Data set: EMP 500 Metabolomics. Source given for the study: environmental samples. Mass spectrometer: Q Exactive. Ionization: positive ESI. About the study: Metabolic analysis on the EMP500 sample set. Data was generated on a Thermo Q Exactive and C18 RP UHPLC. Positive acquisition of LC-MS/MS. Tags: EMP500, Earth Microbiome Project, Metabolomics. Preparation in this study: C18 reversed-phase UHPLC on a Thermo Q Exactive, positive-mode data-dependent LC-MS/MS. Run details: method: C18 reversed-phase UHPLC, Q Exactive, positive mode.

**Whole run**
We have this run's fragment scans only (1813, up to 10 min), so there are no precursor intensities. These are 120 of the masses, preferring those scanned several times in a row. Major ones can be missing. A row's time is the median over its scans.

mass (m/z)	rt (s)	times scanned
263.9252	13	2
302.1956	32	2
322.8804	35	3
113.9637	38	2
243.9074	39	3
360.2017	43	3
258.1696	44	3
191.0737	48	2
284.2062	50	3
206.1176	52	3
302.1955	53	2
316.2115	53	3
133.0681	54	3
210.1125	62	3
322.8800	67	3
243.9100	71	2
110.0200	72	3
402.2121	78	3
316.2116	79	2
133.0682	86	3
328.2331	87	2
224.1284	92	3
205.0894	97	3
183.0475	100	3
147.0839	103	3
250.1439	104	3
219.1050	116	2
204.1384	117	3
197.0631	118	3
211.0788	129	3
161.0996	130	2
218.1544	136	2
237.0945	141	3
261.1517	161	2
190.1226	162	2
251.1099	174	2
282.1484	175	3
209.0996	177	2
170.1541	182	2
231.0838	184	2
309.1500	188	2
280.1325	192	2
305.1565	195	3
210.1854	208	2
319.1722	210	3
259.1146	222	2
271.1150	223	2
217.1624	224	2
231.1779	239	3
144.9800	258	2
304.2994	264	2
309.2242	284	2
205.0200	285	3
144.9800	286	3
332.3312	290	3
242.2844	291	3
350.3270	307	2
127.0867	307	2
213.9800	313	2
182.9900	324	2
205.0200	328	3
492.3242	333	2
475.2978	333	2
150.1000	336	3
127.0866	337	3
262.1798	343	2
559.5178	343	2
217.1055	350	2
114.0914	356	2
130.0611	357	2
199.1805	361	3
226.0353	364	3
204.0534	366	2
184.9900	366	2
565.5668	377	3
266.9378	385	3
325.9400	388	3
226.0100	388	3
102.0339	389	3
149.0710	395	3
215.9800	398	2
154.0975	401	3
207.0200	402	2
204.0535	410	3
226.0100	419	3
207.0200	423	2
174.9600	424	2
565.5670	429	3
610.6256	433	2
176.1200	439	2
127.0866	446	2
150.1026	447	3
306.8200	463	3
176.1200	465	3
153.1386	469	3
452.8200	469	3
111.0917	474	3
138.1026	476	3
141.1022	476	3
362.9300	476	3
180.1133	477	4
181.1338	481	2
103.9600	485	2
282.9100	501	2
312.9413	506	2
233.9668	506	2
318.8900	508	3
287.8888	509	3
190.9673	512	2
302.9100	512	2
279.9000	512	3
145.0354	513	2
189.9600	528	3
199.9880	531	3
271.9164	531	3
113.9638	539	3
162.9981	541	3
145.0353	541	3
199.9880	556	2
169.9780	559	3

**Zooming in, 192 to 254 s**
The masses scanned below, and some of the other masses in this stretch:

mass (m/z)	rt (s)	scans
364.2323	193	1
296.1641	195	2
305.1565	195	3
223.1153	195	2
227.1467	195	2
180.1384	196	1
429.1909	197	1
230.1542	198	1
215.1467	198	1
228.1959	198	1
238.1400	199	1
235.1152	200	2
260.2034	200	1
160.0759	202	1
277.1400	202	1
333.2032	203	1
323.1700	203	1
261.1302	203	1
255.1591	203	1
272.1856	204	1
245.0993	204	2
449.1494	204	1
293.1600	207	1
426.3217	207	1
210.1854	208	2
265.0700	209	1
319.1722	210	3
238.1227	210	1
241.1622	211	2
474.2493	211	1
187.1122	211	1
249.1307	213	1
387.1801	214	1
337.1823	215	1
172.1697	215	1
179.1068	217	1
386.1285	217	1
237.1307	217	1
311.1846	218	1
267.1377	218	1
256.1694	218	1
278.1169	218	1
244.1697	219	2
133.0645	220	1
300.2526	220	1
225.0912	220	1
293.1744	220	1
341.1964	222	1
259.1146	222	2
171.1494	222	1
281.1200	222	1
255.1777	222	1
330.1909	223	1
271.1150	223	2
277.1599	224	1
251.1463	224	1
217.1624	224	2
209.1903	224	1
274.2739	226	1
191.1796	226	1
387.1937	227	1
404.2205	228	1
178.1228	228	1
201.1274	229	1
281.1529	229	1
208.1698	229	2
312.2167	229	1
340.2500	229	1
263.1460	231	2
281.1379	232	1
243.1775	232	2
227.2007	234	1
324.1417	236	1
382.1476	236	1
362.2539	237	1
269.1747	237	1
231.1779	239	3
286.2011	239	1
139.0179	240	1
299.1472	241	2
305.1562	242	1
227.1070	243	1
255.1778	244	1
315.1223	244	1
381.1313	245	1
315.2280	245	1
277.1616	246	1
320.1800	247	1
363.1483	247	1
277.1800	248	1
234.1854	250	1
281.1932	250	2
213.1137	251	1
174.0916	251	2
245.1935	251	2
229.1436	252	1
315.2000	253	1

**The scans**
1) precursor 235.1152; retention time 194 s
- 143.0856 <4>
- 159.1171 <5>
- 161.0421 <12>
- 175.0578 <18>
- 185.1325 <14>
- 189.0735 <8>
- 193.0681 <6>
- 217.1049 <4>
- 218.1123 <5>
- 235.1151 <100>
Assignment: Composition C14H19OS+; not identified further. (p = 0.99).
Fragment ions: 143.0856: C11H11+ (C3H8OS lost); 159.1171: C12H15+ (C2H4OS lost); 161.0421: C10H9S+ (C4H10O lost); 175.0578: C11H11S+ (C3H8O lost); 185.1325: C14H17+ (H2OS lost); 189.0735: C12H13S+ (C2H6O lost); 193.0681: C11H13OS+ (C3H6 lost); 217.1049: C14H17S+ (H2O lost); 218.1123: C14H18S+•; 235.1151: C14H19OS+ (precursor)

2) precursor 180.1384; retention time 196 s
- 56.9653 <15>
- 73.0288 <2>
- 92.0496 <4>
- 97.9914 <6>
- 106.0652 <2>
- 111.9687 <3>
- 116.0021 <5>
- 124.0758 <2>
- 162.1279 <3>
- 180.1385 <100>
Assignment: Best ion formula, uncertain: C11H18NO+.

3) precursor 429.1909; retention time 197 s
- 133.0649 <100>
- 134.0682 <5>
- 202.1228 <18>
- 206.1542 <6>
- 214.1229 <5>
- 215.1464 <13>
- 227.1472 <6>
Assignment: Composition C24H29O7+; not identified further. Another ion of the same compound would help confirm this. (p = 0.91).
Fragment ions: 133.0649: C9H9O+

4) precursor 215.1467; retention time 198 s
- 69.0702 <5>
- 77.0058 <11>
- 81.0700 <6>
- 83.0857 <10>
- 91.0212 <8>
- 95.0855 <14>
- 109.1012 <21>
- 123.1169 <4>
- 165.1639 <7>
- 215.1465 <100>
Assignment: Likely formula C12H22OS ([M+H]+, ion C12H23OS+). (p = 0.91).
Fragment ions: 69.0702: C5H9+; 77.0058: C2H5OS+; 81.0700: C6H9+; 83.0857: C6H11+; 91.0212: C3H7OS+; 95.0855: C7H11+; 109.1012: C8H13+; 123.1169: C9H15+ (C3H8OS lost); 165.1639: C12H21+ (H2OS lost); 215.1465: C12H23OS+ (precursor)

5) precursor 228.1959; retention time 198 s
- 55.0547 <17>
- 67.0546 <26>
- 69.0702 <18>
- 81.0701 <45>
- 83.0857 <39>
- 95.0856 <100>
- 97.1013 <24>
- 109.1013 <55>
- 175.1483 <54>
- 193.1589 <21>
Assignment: Composition C13H26NO2+; not identified further. (p = 1.00).
Fragment ions: 55.0547: C4H7+; 67.0546: C5H7+; 69.0702: C5H9+; 81.0701: C6H9+; 83.0857: C6H11+; 95.0856: C7H11+; 97.1013: C7H13+; 109.1013: C8H13+; 175.1483: C13H19+ (2 H2O + NH3 lost); 193.1589: C13H21O+ (H2O + NH3 lost)

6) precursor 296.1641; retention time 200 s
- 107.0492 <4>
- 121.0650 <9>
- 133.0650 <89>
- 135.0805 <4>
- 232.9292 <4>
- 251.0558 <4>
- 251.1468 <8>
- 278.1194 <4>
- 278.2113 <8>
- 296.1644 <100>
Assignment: Composition C19H22NO2+; not identified further. (p = 0.99).
Fragment ions: 107.0492: C7H7O+; 121.0650: C8H9O+; 133.0650: C9H9O+; 135.0805: C9H11O+; 296.1644: C19H22NO2+ (precursor)

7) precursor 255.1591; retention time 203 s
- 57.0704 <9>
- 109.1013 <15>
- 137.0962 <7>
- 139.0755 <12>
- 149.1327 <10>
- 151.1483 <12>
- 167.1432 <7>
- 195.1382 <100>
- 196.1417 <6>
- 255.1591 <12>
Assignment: Composition C14H23O4+; not identified further. (p = 0.99).
Fragment ions: 57.0704: C4H9+; 109.1013: C8H13+; 137.0962: C9H13O+; 139.0755: C8H11O2+; 149.1327: C11H17+; 151.1483: C11H19+; 167.1432: C11H19O+ (C3H4O3 lost); 195.1382: C12H19O2+ (C2H4O2 lost); 255.1591: C14H23O4+ (precursor)

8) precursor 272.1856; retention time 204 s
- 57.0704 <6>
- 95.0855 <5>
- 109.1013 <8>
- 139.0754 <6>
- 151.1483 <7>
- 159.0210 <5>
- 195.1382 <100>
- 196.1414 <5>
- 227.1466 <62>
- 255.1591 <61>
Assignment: Likely formula C14H22O4 ([M+NH4]+, ion C14H26NO4+). (p = 0.95).
Chance of each structure for C14H22O4 [M+NH4]+: CCC1(C(C)C)OC(=O)C(=C(C)OC(C)=O)C1C, p=0.16; CC(C)(C)CC(C)(C)C1=CC(=O)OC1CC(=O)O, p=0.06; CCC1(CC)OC(=O)C(=C(C)OC(C)=O)C1(C)C, p=0.05; something else, p=0.73
Fragment ions: 57.0704: C4H9+; 95.0855: C7H11+; 109.1013: C8H13+; 139.0754: C8H11O2+; 151.1483: C11H19+; 195.1382: C12H19O2+ (C2H7NO2 lost); 255.1591: C14H23O4+ (NH3 lost)

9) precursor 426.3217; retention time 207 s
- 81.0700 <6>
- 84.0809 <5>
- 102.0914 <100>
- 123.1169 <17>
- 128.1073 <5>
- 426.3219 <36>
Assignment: Best ion formula, uncertain: C24H44NO5+. (p = 0.81).
Fragment ions: 81.0700: C6H9+; 84.0809: C5H10N+; 102.0914: C5H12NO+; 123.1169: C9H15+; 128.1073: C7H14NO+; 426.3219: C24H44NO5+ (precursor)

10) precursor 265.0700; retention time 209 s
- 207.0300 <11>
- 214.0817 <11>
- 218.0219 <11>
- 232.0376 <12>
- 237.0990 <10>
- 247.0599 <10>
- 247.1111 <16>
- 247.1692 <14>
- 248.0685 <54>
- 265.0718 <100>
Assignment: Neutral losses: H2O to 247.0599. Candidate ion formulas, none certain: C13H13O6+, score 0.85. Top candidate: [M+H]+ of C13H12O6. Assuming C13H13O6+: assigned ions: 247.0599 C13H11O5+, 207.0300 C10H7O5+.

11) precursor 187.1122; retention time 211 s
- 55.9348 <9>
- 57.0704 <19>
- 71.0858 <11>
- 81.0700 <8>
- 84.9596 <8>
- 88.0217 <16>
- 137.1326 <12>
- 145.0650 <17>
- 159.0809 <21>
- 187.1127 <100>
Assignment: Best ion formula, uncertain: C13H15O+.

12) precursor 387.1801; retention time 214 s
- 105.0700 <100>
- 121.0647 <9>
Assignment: Likely formula C22H26O6 ([M+H]+, ion C22H27O6+). A better scan would help confirm this. (p = 0.82).
Chance of each structure for C22H26O6 [M+H]+: Cc1ccc(C2OC3COC(c4ccc(C)cc4)OC3C(C(O)CO)O2)cc1, p=0.36; CC1(c2ccccc2)OC2COC(C)(c3ccccc3)OC2C(C(O)CO)O1, p=0.05; Cc1ccc(COC2OC3COC(c4ccc(C)cc4)OC3C(O)C2O)cc1, p=0.05; Cc1ccc(C2OCC(C3OC(c4ccc(C)cc4)OC3C(O)CO)O2)cc1, p=0.04; Tofogliflozin, CCc1ccc(Cc2ccc3c(c2)C2(OC3)OC(CO)C(O)C(O)C2O)cc1, p=0.03; something else, p=0.47
Fragment ions: 105.0700: C8H9+; 121.0647: C8H9O+

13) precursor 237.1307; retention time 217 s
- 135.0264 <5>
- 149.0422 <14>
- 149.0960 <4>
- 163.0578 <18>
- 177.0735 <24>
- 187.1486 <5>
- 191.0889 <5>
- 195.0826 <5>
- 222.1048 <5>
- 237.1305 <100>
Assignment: Composition C14H21OS+; not identified further. (p = 0.99).
Fragment ions: 135.0264: C8H7S+; 149.0422: C9H9S+ (C5H12O lost); 149.0960: C10H13O+ (C4H8S lost); 163.0578: C10H11S+ (C4H10O lost); 177.0735: C11H13S+ (C3H8O lost); 187.1486: C14H19+ (H2OS lost); 191.0889: C12H15S+ (C2H6O lost); 237.1305: C14H21OS+ (precursor)

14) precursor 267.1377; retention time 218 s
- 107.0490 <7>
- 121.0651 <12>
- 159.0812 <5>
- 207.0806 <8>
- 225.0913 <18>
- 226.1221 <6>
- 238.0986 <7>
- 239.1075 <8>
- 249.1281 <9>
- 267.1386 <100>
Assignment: Composition C18H19O2+; not identified further. (p = 1.00).
Fragment ions: 107.0490: C7H7O+; 121.0651: C8H9O+; 159.0812: C11H11O+; 207.0806: C15H11O+ (C3H8O lost); 225.0913: C15H13O2+ (C3H6 lost); 238.0986: C16H14O2+•; 239.1075: C16H15O2+ (C2H4 lost); 249.1281: C18H17O+ (H2O lost); 267.1386: C18H19O2+ (precursor)

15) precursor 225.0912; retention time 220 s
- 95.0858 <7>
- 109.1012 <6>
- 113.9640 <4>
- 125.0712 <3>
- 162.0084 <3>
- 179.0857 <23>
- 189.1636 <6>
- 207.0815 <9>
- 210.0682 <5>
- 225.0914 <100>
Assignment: Composition C15H13O2+; not identified further. (p = 1.00).
Fragment ions: 179.0857: C14H11+ (CH2O2 lost); 207.0815: C15H11O+ (H2O lost); 210.0682: C14H10O2+•; 225.0914: C15H13O2+ (precursor)

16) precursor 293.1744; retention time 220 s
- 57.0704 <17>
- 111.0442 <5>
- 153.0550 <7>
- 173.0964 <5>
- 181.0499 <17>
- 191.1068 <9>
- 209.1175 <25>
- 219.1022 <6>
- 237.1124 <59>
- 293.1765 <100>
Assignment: Composition C17H25O4+; not identified further. (p = 0.99).
Fragment ions: 57.0704: C4H9+; 111.0442: C6H7O2+; 153.0550: C8H9O3+; 173.0964: C12H13O+; 181.0499: C9H9O4+; 191.1068: C12H15O2+; 209.1175: C12H17O3+ (C5H8O lost); 219.1022: C13H15O3+ (C4H10O lost); 237.1124: C13H17O4+ (C4H8 lost); 293.1765: C17H25O4+ (precursor)

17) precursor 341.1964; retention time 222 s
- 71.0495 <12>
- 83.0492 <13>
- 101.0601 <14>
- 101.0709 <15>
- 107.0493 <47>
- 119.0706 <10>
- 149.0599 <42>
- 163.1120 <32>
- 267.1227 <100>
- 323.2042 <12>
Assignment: Likely formula C18H28O6 ([M+H]+, ion C18H29O6+). (p = 0.98).
Chance of each structure for C18H28O6 [M+H]+: CC(C)(C)c1cc(CCC(=O)OCC(CO)(CO)CO)ccc1O (in silico), p=0.21; something else, p=0.79
Fragment ions: 71.0495: C4H7O+; 83.0492: C5H7O+; 101.0601: C5H9O2+; 107.0493: C7H7O+; 119.0706: C5H11O3+; 149.0599: C9H9O2+; 163.1120: C11H15O+; 267.1227: C14H19O5+ (C4H10O lost)

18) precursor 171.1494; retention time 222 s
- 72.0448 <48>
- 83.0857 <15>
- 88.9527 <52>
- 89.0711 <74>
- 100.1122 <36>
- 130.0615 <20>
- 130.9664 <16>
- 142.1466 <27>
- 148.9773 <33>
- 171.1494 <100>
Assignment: Likely formula C9H18N2O ([M+H]+, ion C9H19N2O+). (p = 0.90).
Chance of each structure for C9H18N2O [M+H]+: 3-Cyclohexyl-1,1-dimethylurea, CN(C)C(=O)NC1CCCCC1, p=0.33; 1-Cyclohexyl-3-ethylurea, CCNC(=O)NC1CCCCC1, p=0.04; something else, p=0.63
Fragment ions: 72.0448: C3H6NO+ (C6H13N lost); 83.0857: C6H11+ (C3H8N2O lost); 89.0711: C3H9N2O+ (C6H10 lost); 100.1122: C6H14N+ (C3H5NO lost); 171.1494: C9H19N2O+ (precursor)

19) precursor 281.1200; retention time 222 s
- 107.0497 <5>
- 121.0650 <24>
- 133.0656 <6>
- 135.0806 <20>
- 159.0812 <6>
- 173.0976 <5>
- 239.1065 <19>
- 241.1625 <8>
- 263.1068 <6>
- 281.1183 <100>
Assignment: Best ion formula, uncertain: C18H17O3+. (p = 0.59).
Fragment ions: 107.0497: C7H7O+; 121.0650: C8H9O+; 133.0656: C9H9O+; 135.0806: C9H11O+; 159.0812: C11H11O+; 239.1065: C16H15O2+ (C2H2O lost); 263.1068: C18H15O2+ (H2O lost); 281.1183: C18H17O3+ (precursor)

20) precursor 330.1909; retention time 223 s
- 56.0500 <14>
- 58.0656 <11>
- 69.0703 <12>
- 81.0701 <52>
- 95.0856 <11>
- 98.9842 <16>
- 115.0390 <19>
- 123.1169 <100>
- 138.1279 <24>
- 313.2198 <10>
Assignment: Likely formula C16H27NO6 ([M+H]+, ion C16H28NO6+). (p = 0.96). Likely class: Fatty Acyls.
Fragment ions: 56.0500: C3H6N+; 58.0656: C3H8N+; 69.0703: C5H9+; 81.0701: C6H9+; 95.0856: C7H11+; 115.0390: C5H7O3+; 123.1169: C9H15+; 138.1279: C9H16N+

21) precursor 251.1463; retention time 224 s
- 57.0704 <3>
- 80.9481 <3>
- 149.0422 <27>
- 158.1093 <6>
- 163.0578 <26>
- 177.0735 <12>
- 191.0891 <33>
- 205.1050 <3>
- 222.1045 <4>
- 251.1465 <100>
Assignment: Composition C15H23OS+; not identified further. (p = 0.91).
Fragment ions: 57.0704: C4H9+; 149.0422: C9H9S+; 158.1093: C12H14+•; 163.0578: C10H11S+ (C5H12O lost); 177.0735: C11H13S+ (C4H10O lost); 191.0891: C12H15S+ (C3H8O lost); 205.1050: C13H17S+ (C2H6O lost); 251.1465: C15H23OS+ (precursor)

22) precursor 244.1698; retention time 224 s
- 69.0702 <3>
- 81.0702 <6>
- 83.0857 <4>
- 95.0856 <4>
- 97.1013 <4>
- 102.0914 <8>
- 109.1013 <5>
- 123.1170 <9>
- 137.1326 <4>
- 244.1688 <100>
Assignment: Best ion formula, uncertain: C16H22NO+. (p = 0.79).
Fragment ions: 69.0702: C5H9+; 81.0702: C6H9+; 83.0857: C6H11+; 95.0856: C7H11+; 97.1013: C7H13+; 102.0914: C5H12NO+; 109.1013: C8H13+; 123.1170: C9H15+; 137.1326: C10H17+; 244.1688: C16H22NO+ (precursor)

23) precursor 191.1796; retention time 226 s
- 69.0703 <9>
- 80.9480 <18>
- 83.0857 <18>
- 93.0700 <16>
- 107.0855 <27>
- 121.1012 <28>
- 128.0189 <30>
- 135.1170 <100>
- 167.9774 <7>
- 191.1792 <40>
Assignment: Composition C14H23+; not identified further. (p = 1.00).
Fragment ions: 69.0703: C5H9+; 83.0857: C6H11+; 93.0700: C7H9+ (C7H14 lost); 107.0855: C8H11+ (C6H12 lost); 121.1012: C9H13+ (C5H10 lost); 135.1170: C10H15+ (C4H8 lost); 191.1792: C14H23+ (precursor)

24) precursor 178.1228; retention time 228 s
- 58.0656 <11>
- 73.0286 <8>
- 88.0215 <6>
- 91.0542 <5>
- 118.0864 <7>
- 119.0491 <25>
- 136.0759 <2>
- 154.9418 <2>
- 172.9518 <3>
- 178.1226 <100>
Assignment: Composition C11H16NO+; not identified further. (p = 1.00).
Chance of each structure for C11H16NO [M]+: trimethyl(phenacyl)azanium, C[N+](C)(C)CC(=O)c1ccccc1, p=0.40; (2-formylphenyl)methyl-trimethylazanium, C[N+](C)(C)Cc1ccccc1C=O, p=0.14; (3-formylphenyl)methyl-trimethylazanium, C[N+](C)(C)Cc1cccc(C=O)c1, p=0.10; (4-formylphenyl)methyl-trimethylazanium, C[N+](C)(C)Cc1ccc(C=O)cc1, p=0.03; something else, p=0.33
Fragment ions: 58.0656: C3H8N+; 91.0542: C7H7+ (C4H9NO lost); 119.0491: C8H7O+ (C3H9N lost); 136.0759: C8H10NO+ (C3H6 lost); 178.1226: C11H16NO+ (precursor)

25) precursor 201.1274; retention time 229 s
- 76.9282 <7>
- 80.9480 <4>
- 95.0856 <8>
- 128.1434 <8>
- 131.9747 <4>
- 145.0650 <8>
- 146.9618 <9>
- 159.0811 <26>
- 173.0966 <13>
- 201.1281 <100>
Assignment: Composition C14H17O+; not identified further. (p = 0.98).
Fragment ions: 95.0856: C7H11+; 145.0650: C10H9O+ (C4H8 lost); 159.0811: C11H11O+ (C3H6 lost); 173.0966: C12H13O+ (C2H4 lost); 201.1281: C14H17O+ (precursor)

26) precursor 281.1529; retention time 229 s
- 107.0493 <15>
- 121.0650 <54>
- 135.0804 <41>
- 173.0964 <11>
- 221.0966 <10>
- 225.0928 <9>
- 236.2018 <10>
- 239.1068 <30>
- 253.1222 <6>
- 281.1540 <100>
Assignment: Neutral losses: C2H4 to 253.1222, C3H6 to 239.1068. Candidate ion formulas, none certain: C19H21O2+, score 0.77. Assuming C19H21O2+: peaks explained: 253.1222 C17H17O2+, 239.1068 C16H15O2+, 221.0966 C16H13O+, 173.0964 C12H13O+, 135.0804 C9H11O+, 121.0650 C8H9O+, 107.0493 C7H7O+.

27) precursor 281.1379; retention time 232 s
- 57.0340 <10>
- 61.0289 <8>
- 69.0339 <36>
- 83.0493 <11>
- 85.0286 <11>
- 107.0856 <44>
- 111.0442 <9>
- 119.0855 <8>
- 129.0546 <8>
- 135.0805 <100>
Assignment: Composition C15H21O5+; not identified further. (p = 1.00).
Chance of each structure for C15H22O6 [M+H-H2O]+: Cc1ccc(C2OC(CO)C(O)C(C(O)CO)O2)cc1C, p=0.27; Cc1ccc(C2OCC(O)C(C(O)C(O)CO)O2)cc1C, p=0.09; Cc1ccc(C2OCC(O)C(C(O)C(O)CO)O2)c(C)c1, p=0.07; something else, p=0.57
Fragment ions: 57.0340: C3H5O+; 61.0289: C2H5O2+; 69.0339: C4H5O+; 83.0493: C5H7O+; 85.0286: C4H5O2+; 107.0856: C8H11+; 111.0442: C6H7O2+; 119.0855: C9H11+; 129.0546: C6H9O3+; 135.0805: C9H11O+

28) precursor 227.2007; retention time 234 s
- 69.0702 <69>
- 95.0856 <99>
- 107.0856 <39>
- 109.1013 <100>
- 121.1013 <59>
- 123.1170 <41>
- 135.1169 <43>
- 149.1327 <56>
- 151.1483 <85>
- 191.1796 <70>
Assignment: Likely formula C14H26O2 ([M+H]+, ion C14H27O2+). (p = 0.96).
Fragment ions: 69.0702: C5H9+; 95.0856: C7H11+; 107.0856: C8H11+; 109.1013: C8H13+; 121.1013: C9H13+; 123.1170: C9H15+; 149.1327: C11H17+; 151.1483: C11H19+ (C3H8O2 lost); 191.1796: C14H23+ (2 H2O lost)

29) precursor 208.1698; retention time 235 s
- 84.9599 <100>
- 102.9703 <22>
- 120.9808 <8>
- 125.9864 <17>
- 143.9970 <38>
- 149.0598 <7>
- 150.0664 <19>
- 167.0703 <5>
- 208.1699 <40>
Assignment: Composition C13H22NO+; not identified further. Another ion of the same compound would help confirm this. Much of the strong signal is not assigned to this ion.

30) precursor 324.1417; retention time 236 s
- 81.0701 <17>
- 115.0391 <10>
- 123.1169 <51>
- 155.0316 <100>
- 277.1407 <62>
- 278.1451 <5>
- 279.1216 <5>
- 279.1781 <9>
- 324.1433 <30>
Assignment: Likely formula C14H23NO6 ([M+Na]+, ion C14H23NNaO6+). (p = 0.97).
Fragment ions: 81.0701: C6H9+; 115.0391: C5H7O3+; 123.1169: C9H15+; 155.0316: C5H8NaO4+; 279.1216: C13H20NaO5+ (CH3NO lost); 324.1433: C14H23NNaO6+ (precursor)

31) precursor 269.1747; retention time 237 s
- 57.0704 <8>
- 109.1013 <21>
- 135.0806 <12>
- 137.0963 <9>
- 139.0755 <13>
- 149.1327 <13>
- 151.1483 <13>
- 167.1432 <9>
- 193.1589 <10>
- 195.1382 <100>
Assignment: Likely formula C15H24O4 ([M+H]+, ion C15H25O4+). (p = 0.91).
Fragment ions: 57.0704: C4H9+; 109.1013: C8H13+; 135.0806: C9H11O+; 137.0963: C9H13O+; 139.0755: C8H11O2+; 149.1327: C11H17+; 151.1483: C11H19+; 167.1432: C11H19O+; 193.1589: C13H21O+ (C2H4O3 lost); 195.1382: C12H19O2+ (C3H6O2 lost)

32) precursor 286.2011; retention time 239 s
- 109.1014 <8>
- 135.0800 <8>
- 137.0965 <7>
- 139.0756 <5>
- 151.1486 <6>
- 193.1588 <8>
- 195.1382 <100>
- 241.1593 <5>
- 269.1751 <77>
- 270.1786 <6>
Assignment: Elutes with scan 31, and together they fit one molecule, C15H24O4, as [M+H]+ there and [M+NH4]+ here. The ion is then C15H28NO4+.
Fragment ions: 109.1014: C8H13+; 135.0800: C9H11O+; 137.0965: C9H13O+; 139.0756: C8H11O2+; 151.1486: C11H19+; 193.1588: C13H21O+ (C2H7NO3 lost); 195.1382: C12H19O2+ (C3H9NO2 lost); 269.1751: C15H25O4+ (NH3 lost)

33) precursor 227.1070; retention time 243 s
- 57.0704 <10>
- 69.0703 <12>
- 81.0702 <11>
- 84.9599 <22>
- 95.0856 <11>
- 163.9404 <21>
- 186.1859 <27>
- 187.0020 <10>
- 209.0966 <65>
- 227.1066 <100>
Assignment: Composition C15H15O2+; not identified further. (p = 0.98).
Fragment ions: 57.0704: C4H9+; 69.0703: C5H9+; 81.0702: C6H9+; 95.0856: C7H11+; 209.0966: C15H13O+ (H2O lost); 227.1066: C15H15O2+ (precursor)

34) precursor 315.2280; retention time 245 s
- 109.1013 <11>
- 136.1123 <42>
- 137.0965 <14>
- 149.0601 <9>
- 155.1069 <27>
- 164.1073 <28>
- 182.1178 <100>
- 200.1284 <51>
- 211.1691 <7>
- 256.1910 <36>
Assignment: Composition C16H31N2O4+; not identified further. (p = 1.00).
Fragment ions: 109.1013: C8H13+; 136.1123: C9H14N+; 137.0965: C9H13O+; 149.0601: C9H9O2+; 155.1069: C9H15O2+; 164.1073: C10H14NO+; 182.1178: C10H16NO2+; 200.1284: C10H18NO3+; 211.1691: C13H23O2+; 256.1910: C14H26NO3+ (C2H5NO lost)

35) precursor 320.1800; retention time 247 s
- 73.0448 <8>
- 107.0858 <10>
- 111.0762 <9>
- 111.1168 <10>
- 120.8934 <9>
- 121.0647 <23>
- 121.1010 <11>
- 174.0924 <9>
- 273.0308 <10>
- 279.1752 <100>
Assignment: Low-mass fragments fit 121.1010 C9H13+, 111.1168 C8H15+, 107.0858 C8H11+.

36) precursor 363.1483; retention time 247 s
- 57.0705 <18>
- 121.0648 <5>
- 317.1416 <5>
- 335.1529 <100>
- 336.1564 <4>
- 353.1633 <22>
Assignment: Neutral losses: CO to 335.1529. Low-mass fragments fit 57.0705 C4H9+. Candidate ion formulas, none certain: C19H24ClN2O3+, score 0.13.

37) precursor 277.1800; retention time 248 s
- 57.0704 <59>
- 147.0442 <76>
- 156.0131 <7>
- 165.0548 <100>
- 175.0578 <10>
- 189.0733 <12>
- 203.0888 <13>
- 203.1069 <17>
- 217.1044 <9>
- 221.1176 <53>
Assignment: Composition C17H25O3+; not identified further. (p = 1.00).
Fragment ions: 57.0704: C4H9+; 147.0442: C9H7O2+; 165.0548: C9H9O3+; 203.1069: C13H15O2+ (C4H10O lost); 221.1176: C13H17O3+ (C4H8 lost)

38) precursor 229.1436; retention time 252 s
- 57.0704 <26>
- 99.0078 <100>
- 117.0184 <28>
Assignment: Likely formula C12H20O4 ([M+H]+, ion C12H21O4+). (p = 0.99).
Fragment ions: 57.0704: C4H9+; 99.0078: C4H3O3+; 117.0184: C4H5O4+

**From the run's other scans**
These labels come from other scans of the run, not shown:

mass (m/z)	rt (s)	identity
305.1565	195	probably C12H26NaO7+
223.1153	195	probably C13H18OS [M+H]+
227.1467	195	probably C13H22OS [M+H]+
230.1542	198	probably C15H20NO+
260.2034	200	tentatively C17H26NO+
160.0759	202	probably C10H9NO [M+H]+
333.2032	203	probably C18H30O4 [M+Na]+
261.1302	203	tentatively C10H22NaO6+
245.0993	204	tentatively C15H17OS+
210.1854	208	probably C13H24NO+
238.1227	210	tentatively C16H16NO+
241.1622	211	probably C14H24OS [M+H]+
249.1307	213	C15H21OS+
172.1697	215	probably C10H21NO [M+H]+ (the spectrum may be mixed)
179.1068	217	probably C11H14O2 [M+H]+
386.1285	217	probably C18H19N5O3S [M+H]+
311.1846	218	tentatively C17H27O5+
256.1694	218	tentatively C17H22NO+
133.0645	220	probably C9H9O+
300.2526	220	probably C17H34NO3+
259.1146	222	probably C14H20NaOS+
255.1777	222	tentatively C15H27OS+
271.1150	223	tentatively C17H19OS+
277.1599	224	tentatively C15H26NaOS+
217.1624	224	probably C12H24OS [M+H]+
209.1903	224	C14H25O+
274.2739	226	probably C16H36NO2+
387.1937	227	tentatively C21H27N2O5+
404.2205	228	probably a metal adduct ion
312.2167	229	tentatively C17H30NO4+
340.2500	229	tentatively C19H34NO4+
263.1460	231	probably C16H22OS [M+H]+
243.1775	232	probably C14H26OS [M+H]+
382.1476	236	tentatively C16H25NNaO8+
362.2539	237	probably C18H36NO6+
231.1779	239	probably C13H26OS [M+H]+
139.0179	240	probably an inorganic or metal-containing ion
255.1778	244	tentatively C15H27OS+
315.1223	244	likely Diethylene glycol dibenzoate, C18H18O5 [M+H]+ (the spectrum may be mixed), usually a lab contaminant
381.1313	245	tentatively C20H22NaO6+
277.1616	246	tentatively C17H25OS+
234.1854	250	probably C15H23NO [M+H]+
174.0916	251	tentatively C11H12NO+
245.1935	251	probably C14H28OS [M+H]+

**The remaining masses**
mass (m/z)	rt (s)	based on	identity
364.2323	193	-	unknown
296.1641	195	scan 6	C19H22NO2+
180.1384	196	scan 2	tentatively C11H18NO+
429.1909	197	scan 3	probably C24H29O7+
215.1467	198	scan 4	probably C12H22OS [M+H]+
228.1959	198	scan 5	C13H26NO2+
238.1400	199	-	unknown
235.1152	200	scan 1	C14H19OS+
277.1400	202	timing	probably [M+Na]+ of the molecule that gives 272.1856 (C14H22O4)
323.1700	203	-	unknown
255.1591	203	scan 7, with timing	probably [M+H]+ of the molecule that gives 272.1856 (C14H22O4)
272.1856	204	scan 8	probably C14H22O4 [M+NH4]+
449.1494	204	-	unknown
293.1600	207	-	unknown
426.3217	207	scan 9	tentatively C24H44NO5+
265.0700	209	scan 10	unknown
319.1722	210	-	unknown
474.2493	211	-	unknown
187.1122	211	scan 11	tentatively C13H15O+
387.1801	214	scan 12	probably C22H26O6 [M+H]+
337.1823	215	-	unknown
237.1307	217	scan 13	C14H21OS+
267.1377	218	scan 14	C18H19O2+
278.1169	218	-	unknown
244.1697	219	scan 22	tentatively C16H22NO+
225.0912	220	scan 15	C15H13O2+
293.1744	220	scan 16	C17H25O4+
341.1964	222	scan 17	probably C18H28O6 [M+H]+
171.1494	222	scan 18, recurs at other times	probably C9H18N2O [M+H]+ (perhaps background, or a peak's tail)
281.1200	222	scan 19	tentatively C18H17O3+
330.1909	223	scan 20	probably C16H27NO6 [M+H]+
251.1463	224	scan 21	C15H23OS+
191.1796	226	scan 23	C14H23+
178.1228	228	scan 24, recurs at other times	C11H16NO+ (perhaps background, or a peak's tail)
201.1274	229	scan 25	C14H17O+
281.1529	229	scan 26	unknown
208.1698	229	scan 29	probably C13H22NO+ (the spectrum may be mixed)
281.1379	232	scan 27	C15H21O5+
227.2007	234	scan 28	probably C14H26O2 [M+H]+
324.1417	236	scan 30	probably C14H23NO6 [M+Na]+
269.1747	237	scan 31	probably C15H24O4 [M+H]+
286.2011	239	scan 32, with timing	probably [M+NH4]+ of the molecule that gives 269.1747 (C15H24O4)
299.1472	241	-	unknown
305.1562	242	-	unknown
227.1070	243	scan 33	C15H15O2+
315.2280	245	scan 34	C16H31N2O4+
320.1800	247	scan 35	unknown
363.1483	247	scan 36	unknown
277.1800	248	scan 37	C17H25O3+
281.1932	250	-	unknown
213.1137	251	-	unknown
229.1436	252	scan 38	probably C12H20O4 [M+H]+
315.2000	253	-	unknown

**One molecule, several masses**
- At 204 s, 3 masses probably come from one molecule, C14H22O4: 272.1856 [M+NH4]+, 255.1591 [M+H]+ and 277.1400 [M+Na]+.
- At 237 s, 2 masses probably come from one molecule, C15H24O4: 269.1747 [M+H]+ and 286.2011 [M+NH4]+.